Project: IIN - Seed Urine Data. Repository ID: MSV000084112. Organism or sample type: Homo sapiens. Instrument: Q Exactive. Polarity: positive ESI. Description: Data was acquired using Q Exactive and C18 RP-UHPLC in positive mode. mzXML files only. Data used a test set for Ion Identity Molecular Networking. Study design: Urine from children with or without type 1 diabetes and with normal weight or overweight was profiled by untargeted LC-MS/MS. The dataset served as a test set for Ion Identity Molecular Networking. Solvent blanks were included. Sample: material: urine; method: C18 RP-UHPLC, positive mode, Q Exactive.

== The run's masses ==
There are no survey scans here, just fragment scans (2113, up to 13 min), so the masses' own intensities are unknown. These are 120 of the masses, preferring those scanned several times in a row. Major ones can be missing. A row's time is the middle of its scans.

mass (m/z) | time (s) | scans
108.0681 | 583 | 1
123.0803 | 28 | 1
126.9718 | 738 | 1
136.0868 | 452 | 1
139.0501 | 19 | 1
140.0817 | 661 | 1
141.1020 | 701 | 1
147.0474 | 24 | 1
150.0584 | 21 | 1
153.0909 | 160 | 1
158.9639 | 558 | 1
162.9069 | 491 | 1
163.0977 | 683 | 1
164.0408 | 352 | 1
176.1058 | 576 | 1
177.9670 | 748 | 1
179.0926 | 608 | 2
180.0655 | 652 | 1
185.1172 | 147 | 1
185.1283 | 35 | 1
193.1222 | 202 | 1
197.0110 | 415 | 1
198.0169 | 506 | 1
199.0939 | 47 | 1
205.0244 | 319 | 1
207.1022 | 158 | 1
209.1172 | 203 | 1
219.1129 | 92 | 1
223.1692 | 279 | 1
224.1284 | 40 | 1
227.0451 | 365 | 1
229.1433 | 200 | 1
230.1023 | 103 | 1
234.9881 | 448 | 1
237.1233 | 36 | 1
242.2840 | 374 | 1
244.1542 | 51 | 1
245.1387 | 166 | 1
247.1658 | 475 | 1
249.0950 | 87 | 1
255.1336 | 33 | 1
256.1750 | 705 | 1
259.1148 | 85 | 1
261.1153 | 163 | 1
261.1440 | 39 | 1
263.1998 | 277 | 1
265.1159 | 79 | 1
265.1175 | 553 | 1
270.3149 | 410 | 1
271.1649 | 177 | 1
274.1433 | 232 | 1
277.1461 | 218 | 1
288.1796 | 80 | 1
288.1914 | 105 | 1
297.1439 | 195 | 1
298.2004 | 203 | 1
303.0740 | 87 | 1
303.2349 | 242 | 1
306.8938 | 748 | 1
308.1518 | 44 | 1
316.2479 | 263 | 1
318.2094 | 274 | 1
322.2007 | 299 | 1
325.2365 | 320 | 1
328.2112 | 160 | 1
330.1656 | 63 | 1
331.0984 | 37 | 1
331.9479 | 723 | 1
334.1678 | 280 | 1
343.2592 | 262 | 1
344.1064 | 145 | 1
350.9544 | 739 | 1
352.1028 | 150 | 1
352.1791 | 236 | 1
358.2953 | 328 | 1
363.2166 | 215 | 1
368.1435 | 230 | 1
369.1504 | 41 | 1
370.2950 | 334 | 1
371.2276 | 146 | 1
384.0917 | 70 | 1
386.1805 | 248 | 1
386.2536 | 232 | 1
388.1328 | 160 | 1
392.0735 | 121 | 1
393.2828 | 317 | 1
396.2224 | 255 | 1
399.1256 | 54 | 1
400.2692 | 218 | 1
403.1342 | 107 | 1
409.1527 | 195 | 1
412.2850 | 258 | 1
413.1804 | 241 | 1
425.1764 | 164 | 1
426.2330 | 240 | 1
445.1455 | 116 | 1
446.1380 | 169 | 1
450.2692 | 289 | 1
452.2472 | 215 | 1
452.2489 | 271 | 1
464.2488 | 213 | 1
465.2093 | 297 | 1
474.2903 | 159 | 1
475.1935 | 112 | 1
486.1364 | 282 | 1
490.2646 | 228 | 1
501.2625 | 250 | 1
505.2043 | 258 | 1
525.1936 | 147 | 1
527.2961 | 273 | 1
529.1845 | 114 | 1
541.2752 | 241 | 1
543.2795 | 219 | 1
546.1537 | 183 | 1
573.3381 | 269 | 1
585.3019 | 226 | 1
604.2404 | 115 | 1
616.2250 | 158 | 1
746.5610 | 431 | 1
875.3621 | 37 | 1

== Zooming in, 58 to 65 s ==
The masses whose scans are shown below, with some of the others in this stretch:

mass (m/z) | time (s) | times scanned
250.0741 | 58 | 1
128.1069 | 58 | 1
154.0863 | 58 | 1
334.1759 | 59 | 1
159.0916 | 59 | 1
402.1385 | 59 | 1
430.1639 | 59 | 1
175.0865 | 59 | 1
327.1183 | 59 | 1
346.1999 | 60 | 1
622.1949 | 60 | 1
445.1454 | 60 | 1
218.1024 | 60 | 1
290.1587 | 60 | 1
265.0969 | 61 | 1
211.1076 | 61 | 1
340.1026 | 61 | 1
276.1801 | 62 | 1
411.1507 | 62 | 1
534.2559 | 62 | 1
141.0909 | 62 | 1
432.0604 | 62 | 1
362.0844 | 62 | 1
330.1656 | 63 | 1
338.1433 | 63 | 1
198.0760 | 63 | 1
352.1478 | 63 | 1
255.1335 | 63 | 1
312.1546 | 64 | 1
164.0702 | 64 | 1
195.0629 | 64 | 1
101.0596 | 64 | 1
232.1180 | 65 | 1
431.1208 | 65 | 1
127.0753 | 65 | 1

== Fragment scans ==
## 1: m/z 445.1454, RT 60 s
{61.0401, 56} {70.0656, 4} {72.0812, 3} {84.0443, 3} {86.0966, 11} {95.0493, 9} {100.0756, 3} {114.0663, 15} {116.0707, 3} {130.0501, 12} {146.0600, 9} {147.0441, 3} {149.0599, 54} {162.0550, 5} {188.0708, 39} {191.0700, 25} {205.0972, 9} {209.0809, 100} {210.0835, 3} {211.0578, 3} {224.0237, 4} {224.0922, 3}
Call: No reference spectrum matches. No formula scored well. Low-mass fragments fit 130.0501 C5H8NO3+, 114.0663 C4H8N3O+, 95.0493 C6H7O+, 86.0966 C5H12N+.

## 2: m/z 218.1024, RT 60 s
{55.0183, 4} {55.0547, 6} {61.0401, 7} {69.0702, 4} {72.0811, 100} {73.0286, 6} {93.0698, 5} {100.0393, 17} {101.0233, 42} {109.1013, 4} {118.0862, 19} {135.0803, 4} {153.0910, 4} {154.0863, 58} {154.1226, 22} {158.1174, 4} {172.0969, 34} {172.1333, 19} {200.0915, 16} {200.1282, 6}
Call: [M+H]+ of C9H15NO5; best candidate, uncertain: 2-(3-carboxypropanoylamino)-3-methylbutanoic acid, CC(C)C(NC(=O)CCC(=O)O)C(=O)O. Class: Carboxylic acids and derivatives.
Chance of each structure for C9H15NO5 [M+H]+: 0.69 2-(3-carboxypropanoylamino)-3-methylbutanoic acid, CC(C)C(NC(=O)CCC(=O)O)C(=O)O; 0.04 N-(3-carboxypropanoyl)-norvaline, CCCC(NC(=O)CCC(=O)O)C(=O)O; 0.27 not listed
Peaks: 200.0915 C9H14NO4+; 172.0969 C8H14NO3+; 154.0863 C8H12NO2+; 118.0862 C5H12NO2+; 101.0233 C4H5O3+; 100.0393 C4H6NO2+; 93.0698 C7H9+; 73.0286 C3H5O2+; 72.0811 C4H10N+; 55.0547 C4H7+

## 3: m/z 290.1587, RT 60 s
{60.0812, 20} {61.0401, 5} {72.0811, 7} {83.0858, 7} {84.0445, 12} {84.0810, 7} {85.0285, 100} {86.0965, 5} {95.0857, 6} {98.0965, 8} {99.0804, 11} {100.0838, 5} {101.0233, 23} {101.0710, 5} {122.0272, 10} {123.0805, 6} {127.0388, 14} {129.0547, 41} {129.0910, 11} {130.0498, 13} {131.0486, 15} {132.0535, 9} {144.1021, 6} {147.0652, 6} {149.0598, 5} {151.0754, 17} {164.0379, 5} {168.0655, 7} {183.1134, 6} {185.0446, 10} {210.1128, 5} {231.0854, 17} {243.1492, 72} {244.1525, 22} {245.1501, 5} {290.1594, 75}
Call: Lipid: CAR 6:1;O2 (C13H23NO6, [M+H]+). Only the carbons, unsaturation and extra oxygens of the chain are known.
Peaks: 290.1594 precursor; 231.0854 C10H15O6+; 210.1128 C11H16NO3+; 151.0754 C9H11O2+; 149.0598 C9H9O2+; 147.0652 C6H11O4+; 144.1021 C7H14NO2+; 131.0486 C9H7O+; 130.0498 C5H8NO3+; 129.0910 C7H13O2+; 129.0547 C6H9O3+; 127.0388 C6H7O3+; 123.0805 C8H11O+; 101.0233 C4H5O3+; 99.0804 C6H11O+; 98.0965 C6H12N+; 95.0857 C7H11+; 86.0965 C5H12N+; 85.0285 C4H5O2+; 84.0810 C5H10N+; 84.0445 C4H6NO+; 83.0858 C6H11+; 72.0811 C4H10N+; 60.0812 C3H10N+

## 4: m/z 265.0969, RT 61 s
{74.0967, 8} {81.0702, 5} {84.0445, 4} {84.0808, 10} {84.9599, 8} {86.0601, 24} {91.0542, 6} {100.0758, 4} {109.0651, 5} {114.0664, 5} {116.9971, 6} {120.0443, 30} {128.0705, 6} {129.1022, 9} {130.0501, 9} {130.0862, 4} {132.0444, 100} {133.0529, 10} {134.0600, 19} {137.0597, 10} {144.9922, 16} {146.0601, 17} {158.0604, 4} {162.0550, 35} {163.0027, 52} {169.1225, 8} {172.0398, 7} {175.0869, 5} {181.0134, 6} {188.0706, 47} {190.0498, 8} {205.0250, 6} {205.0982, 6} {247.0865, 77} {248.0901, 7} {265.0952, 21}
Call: Ion C16H13N2O2+, likely [M+H]+ of C16H12N2O2; structure open.
Chance of each structure for C16H12N2O2 [M+H]+: 0.29 2-(3-oxo-1,2-dihydroindol-2-yl)-1,2-dihydroindol-3-one, O=C1c2ccccc2NC1C1Nc2ccccc2C1=O; 0.05 3-(2-oxo-1,3-dihydroindol-3-yl)-1,3-dihydroindol-2-one, O=C1Nc2ccccc2C1C1C(=O)Nc2ccccc21; 0.04 1-(3-oxo-1,2-dihydroindol-2-yl)-2H-indol-3-one, O=C1CN(C2Nc3ccccc3C2=O)c2ccccc21; 0.62 not listed
Peaks: 265.0952 precursor; 247.0865 C16H11N2O+; 188.0706 C11H10NO2+; 172.0398 C10H6NO2+; 162.0550 C9H8NO2+; 158.0604 C10H8NO+; 146.0601 C9H8NO+; 137.0597 C8H9O2+; 134.0600 C8H8NO+; 132.0444 C8H6NO+; 120.0443 C7H6NO+; 91.0542 C7H7+; 84.0445 C4H6NO+

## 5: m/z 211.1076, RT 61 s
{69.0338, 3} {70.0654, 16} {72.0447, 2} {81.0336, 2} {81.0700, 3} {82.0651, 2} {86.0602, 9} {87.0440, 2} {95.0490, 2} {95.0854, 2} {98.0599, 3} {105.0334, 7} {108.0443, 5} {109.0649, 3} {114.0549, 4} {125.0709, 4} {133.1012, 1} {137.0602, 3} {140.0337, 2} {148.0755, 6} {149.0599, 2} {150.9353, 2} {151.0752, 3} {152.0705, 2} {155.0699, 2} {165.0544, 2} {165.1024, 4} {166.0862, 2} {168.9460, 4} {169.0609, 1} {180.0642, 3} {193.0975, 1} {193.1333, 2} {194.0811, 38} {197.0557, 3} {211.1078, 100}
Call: Ion C10H15N2O3+, likely [M+H]+ of C10H14N2O3; structure open.
Peaks: 211.1078 precursor; 194.0811 C10H12NO3+; 166.0862 C9H12NO2+; 165.1024 C9H13N2O+; 165.0544 C9H9O3+; 155.0699 C8H11O3+; 152.0705 C8H10NO2+; 151.0752 C9H11O2+; 149.0599 C9H9O2+; 148.0755 C9H10NO+; 140.0337 C6H6NO3+; 137.0602 C8H9O2+; 125.0709 C6H9N2O+; 114.0549 C5H8NO2+; 109.0649 C7H9O+; 108.0443 C6H6NO+; 105.0334 C7H5O+; 98.0599 C5H8NO+; 95.0854 C7H11+; 95.0490 C6H7O+; 87.0440 C4H7O2+; 86.0602 C4H8NO+; 82.0651 C5H8N+; 81.0700 C6H9+; 81.0336 C5H5O+; 72.0447 C3H6NO+; 70.0654 C4H8N+; 69.0338 C4H5O+

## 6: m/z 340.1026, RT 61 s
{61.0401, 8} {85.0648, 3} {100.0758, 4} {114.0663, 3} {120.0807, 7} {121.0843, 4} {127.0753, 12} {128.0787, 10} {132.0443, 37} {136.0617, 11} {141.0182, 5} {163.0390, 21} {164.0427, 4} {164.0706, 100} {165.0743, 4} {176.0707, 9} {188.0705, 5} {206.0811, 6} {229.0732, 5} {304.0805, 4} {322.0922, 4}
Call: Ion C15H18NO8+, likely [M+H]+ of C15H17NO8; structure open.
Peaks: 206.0811 C11H12NO3+; 188.0705 C11H10NO2+; 176.0707 C10H10NO2+; 164.0706 C9H10NO2+; 163.0390 C9H7O3+; 141.0182 C6H5O4+; 132.0443 C8H6NO+; 127.0753 C7H11O2+; 120.0807 C8H10N+

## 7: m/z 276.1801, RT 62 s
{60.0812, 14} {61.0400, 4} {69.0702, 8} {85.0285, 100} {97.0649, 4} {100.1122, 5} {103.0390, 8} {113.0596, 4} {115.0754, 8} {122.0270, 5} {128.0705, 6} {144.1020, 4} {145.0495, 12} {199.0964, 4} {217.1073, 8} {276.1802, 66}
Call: Fragments are those of a acylcarnitine. Mass fits CAR 6:0;O, C13H25NO5, as [M+H]+.
Peaks: 276.1802 precursor; 217.1073 C10H17O5+; 199.0964 C10H15O4+; 145.0495 C6H9O4+; 128.0705 C6H10NO2+; 115.0754 C6H11O2+; 103.0390 C4H7O3+; 100.1122 C6H14N+; 85.0285 C4H5O2+; 69.0702 C5H9+; 60.0812 C3H10N+

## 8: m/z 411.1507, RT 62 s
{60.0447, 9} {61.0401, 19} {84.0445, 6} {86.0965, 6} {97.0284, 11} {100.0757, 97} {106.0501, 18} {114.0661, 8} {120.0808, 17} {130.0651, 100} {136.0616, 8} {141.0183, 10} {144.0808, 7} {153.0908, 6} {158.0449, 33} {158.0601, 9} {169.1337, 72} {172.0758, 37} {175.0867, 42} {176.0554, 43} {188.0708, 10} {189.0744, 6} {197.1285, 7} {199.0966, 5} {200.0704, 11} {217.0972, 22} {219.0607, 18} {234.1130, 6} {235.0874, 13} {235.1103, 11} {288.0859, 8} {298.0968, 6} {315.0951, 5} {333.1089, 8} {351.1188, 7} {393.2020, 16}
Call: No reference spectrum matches. Tentative formulas, best first: C17H23N4O8+ 0.37. Low-mass fragments fit 169.1337 C9H17N2O+, 158.0449 C6H8NO4+, 144.0808 C10H10N+, 130.0651 C9H8N+, 120.0808 C8H10N+, 114.0661 C4H8N3O+, 106.0501 C3H8NO3+, 100.0757 C5H10NO+, 97.0284 C5H5O2+, 86.0965 C5H12N+, 84.0445 C4H6NO+, 60.0447 C2H6NO+. Commonly read as 130.0651 (indole methylene), 120.0808 (phenylalanine immonium), though other structures fit.

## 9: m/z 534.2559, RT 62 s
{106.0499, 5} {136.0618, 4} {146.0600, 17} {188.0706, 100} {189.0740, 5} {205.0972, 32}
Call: Ion formula C25H36N5O8+; adduct and structure open.
Peaks: 205.0972 C11H13N2O2+; 188.0706 C11H10NO2+; 146.0600 C9H8NO+; 106.0499 C3H8NO3+

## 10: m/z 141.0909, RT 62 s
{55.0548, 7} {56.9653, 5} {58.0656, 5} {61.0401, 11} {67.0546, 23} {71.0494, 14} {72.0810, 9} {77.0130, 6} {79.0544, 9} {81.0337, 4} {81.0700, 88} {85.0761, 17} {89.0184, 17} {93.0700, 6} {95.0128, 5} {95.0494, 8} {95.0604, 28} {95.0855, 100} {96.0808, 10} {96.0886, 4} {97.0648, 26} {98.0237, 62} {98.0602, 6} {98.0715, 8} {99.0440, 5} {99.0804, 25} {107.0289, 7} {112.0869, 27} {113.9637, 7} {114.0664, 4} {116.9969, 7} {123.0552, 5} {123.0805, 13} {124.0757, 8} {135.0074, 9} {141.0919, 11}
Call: Ion C8H13O2+, likely [M+H]+ of C8H12O2; structure open.
Peaks: 141.0919 precursor; 123.0805 C8H11O+; 99.0804 C6H11O+; 99.0440 C5H7O2+; 97.0648 C6H9O+; 95.0855 C7H11+; 95.0494 C6H7O+; 93.0700 C7H9+; 81.0700 C6H9+; 79.0544 C6H7+; 71.0494 C4H7O+; 67.0546 C5H7+; 55.0548 C4H7+

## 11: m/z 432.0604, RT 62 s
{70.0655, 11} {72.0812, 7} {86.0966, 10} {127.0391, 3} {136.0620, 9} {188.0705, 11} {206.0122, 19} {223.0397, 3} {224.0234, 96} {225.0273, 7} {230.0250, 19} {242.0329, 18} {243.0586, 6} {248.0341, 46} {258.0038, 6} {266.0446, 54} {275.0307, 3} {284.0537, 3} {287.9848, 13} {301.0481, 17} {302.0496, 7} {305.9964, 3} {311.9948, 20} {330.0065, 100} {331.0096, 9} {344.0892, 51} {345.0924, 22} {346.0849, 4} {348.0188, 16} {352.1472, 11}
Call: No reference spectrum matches. No formula scored well. Low-mass fragments fit 86.0966 C5H12N+, 72.0812 C4H10N+, 70.0655 C4H8N+.

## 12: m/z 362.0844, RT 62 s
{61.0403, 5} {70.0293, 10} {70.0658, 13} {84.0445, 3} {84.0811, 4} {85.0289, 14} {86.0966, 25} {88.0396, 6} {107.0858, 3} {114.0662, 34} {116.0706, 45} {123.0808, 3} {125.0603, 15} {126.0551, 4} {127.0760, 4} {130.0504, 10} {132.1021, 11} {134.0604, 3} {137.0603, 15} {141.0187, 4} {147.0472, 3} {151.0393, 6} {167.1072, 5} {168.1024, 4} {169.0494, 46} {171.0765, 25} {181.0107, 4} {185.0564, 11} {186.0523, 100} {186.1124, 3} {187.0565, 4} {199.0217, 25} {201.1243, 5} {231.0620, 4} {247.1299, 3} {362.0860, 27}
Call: Elutes with scan 6, and together they fit one molecule, C15H17NO8, as [M+H]+ there and [M+Na]+ here. So this ion is probably C15H17NNaO8+.
Peaks: 362.0860 precursor; 231.0620 C11H12NaO4+; 199.0217 C6H8NaO6+; 186.0523 C9H9NNaO2+; 185.0564 C10H10NaO2+; 181.0107 C6H6NaO5+; 169.0494 C8H9O4+; 167.1072 C10H15O2+; 151.0393 C8H7O3+; 137.0603 C8H9O2+; 130.0504 C5H8NO3+; 126.0551 C6H8NO2+; 125.0603 C7H9O2+; 116.0706 C5H10NO2+; 88.0396 C3H6NO2+; 86.0966 C5H12N+; 85.0289 C4H5O2+; 84.0811 C5H10N+; 70.0658 C4H8N+; 70.0293 C3H4NO+

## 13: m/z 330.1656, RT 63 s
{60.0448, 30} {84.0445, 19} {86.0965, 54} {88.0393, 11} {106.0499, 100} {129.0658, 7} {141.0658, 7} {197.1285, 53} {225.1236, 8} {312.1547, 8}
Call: Ion formula C14H24N3O6+; adduct and structure open. Class: Carboxylic acids and derivatives.
Chance of each structure: 0.12 Glu-Leu-Ser, CC(C)CC(NC(=O)C(N)CCC(=O)O)C(=O)NC(CO)C(=O)O as [M+H-H2O]+; 0.07 CC(C)CC(NC(=O)C1CCC(=O)N1)C(=O)NC(CO)C(=O)O as [M+H]+ (in silico); 0.04 Glu-Ile-Ser, CCC(C)C(NC(=O)C(N)CCC(=O)O)C(=O)NC(CO)C(=O)O as [M+H-H2O]+; 0.77 not listed
Peaks: 312.1547 C14H22N3O5+; 225.1236 C11H17N2O3+; 197.1285 C10H17N2O2+; 141.0658 C6H9N2O2+; 129.0658 C5H9N2O2+; 106.0499 C3H8NO3+; 88.0393 C3H6NO2+; 86.0965 C5H12N+; 84.0445 C4H6NO+; 60.0448 C2H6NO+

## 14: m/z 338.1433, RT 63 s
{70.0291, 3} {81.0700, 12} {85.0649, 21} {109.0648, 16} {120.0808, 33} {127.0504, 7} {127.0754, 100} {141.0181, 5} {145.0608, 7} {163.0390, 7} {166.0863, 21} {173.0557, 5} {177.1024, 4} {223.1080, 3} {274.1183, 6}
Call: Ion formula C13H24NO9+; adduct and structure open.
Peaks: 166.0863 C9H12NO2+; 163.0390 C9H7O3+; 141.0181 C6H5O4+; 127.0754 C7H11O2+; 109.0648 C7H9O+; 85.0649 C5H9O+; 81.0700 C6H9+

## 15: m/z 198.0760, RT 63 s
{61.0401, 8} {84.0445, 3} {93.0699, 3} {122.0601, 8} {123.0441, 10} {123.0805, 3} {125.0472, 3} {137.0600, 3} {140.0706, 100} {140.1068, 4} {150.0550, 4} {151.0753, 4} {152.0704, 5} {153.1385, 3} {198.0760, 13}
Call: Ion C9H12NO4+, likely [M+H]+ of C9H11NO4; structure open.
Chance of each structure for C9H11NO4 [M+H]+: 0.16 2-hydroxy-N-(2-hydroxy-4-methoxyphenyl)acetamide, COc1ccc(NC(=O)CO)c(O)c1; 0.03 COc1ccc(O)c(NC(=O)CO)c1 (in silico); 0.81 not listed
Peaks: 198.0760 precursor; 152.0704 C8H10NO2+; 140.0706 C7H10NO2+; 123.0441 C7H7O2+; 122.0601 C7H8NO+

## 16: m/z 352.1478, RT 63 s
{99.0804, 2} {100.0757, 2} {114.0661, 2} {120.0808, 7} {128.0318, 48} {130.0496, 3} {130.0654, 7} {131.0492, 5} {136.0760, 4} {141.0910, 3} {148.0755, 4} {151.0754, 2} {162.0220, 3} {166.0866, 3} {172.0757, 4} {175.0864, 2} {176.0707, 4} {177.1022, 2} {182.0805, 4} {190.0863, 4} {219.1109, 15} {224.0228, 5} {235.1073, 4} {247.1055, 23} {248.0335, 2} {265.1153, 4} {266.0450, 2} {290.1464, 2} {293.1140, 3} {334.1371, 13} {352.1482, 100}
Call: Ion C14H23N3NaO6+, likely [M+Na]+ of C14H23N3O6; structure open.
Peaks: 352.1482 precursor; 334.1371 C14H21N3NaO5+; 293.1140 C14H17N2O5+; 290.1464 C13H21N3NaO3+; 265.1153 C11H18N2NaO4+; 247.1055 C11H16N2NaO3+; 235.1073 C12H15N2O3+; 219.1109 C10H16N2NaO2+; 190.0863 C11H12NO2+; 182.0805 C9H12NO3+; 177.1022 C10H13N2O+; 176.0707 C10H10NO2+; 175.0864 C10H11N2O+; 172.0757 C11H10NO+; 166.0866 C9H12NO2+; 151.0754 C9H11O2+; 148.0755 C9H10NO+; 141.0910 C8H13O2+; 136.0760 C8H10NO+; 131.0492 C9H7O+; 130.0654 C9H8N+; 130.0496 C5H8NO3+; 128.0318 C3H7NNaO3+; 120.0808 C8H10N+; 114.0661 C4H8N3O+; 100.0757 C5H10NO+; 99.0804 C6H11O+

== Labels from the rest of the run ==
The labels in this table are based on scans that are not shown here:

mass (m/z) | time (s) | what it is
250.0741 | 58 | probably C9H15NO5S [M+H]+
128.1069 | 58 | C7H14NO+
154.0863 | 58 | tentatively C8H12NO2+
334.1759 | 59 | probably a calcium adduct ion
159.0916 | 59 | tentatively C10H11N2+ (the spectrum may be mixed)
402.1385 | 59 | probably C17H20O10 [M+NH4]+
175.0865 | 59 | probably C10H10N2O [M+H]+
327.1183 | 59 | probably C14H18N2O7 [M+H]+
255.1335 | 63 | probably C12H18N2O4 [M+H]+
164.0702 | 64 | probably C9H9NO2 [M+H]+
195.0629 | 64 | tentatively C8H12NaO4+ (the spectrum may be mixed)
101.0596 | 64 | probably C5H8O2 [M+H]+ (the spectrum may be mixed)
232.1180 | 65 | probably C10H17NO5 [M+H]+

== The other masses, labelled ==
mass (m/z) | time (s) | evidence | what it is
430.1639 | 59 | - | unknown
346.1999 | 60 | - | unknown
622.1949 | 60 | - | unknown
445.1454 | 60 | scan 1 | unknown
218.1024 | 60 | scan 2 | tentatively 2-(3-carboxypropanoylamino)-3-methylbutanoic acid, C9H15NO5 [M+H]+
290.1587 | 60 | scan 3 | CAR 6:1;O2, C13H23NO6 [M+H]+
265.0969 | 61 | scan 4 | probably C16H12N2O2 [M+H]+
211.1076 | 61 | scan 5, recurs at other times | probably C10H14N2O3 [M+H]+ (perhaps background, or a peak's tail)
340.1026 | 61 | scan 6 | probably C15H17NO8 [M+H]+
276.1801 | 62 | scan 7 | CAR 6:0;O, C13H25NO5 [M+H]+
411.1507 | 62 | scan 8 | unknown
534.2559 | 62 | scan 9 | C25H36N5O8+
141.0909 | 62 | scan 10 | probably C8H12O2 [M+H]+
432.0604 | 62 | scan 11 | unknown
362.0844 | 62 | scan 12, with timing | probably [M+Na]+ of the molecule that gives 340.1026 (C15H17NO8)
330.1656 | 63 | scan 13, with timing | probably [M+H]+ of the molecule that gives 352.1478 (C14H23N3O6)
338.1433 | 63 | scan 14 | C13H24NO9+
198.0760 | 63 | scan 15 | probably C9H11NO4 [M+H]+
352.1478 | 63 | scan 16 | probably C14H23N3O6 [M+Na]+
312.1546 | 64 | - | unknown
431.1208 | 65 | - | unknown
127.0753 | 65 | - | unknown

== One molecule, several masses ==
- At 61 s, 2 masses probably come from one molecule, C15H17NO8: 340.1026 [M+H]+ and 362.0844 [M+Na]+.
- At 63 s, 2 masses probably come from one molecule, C14H23N3O6: 352.1478 [M+Na]+ and 330.1656 [M+H]+.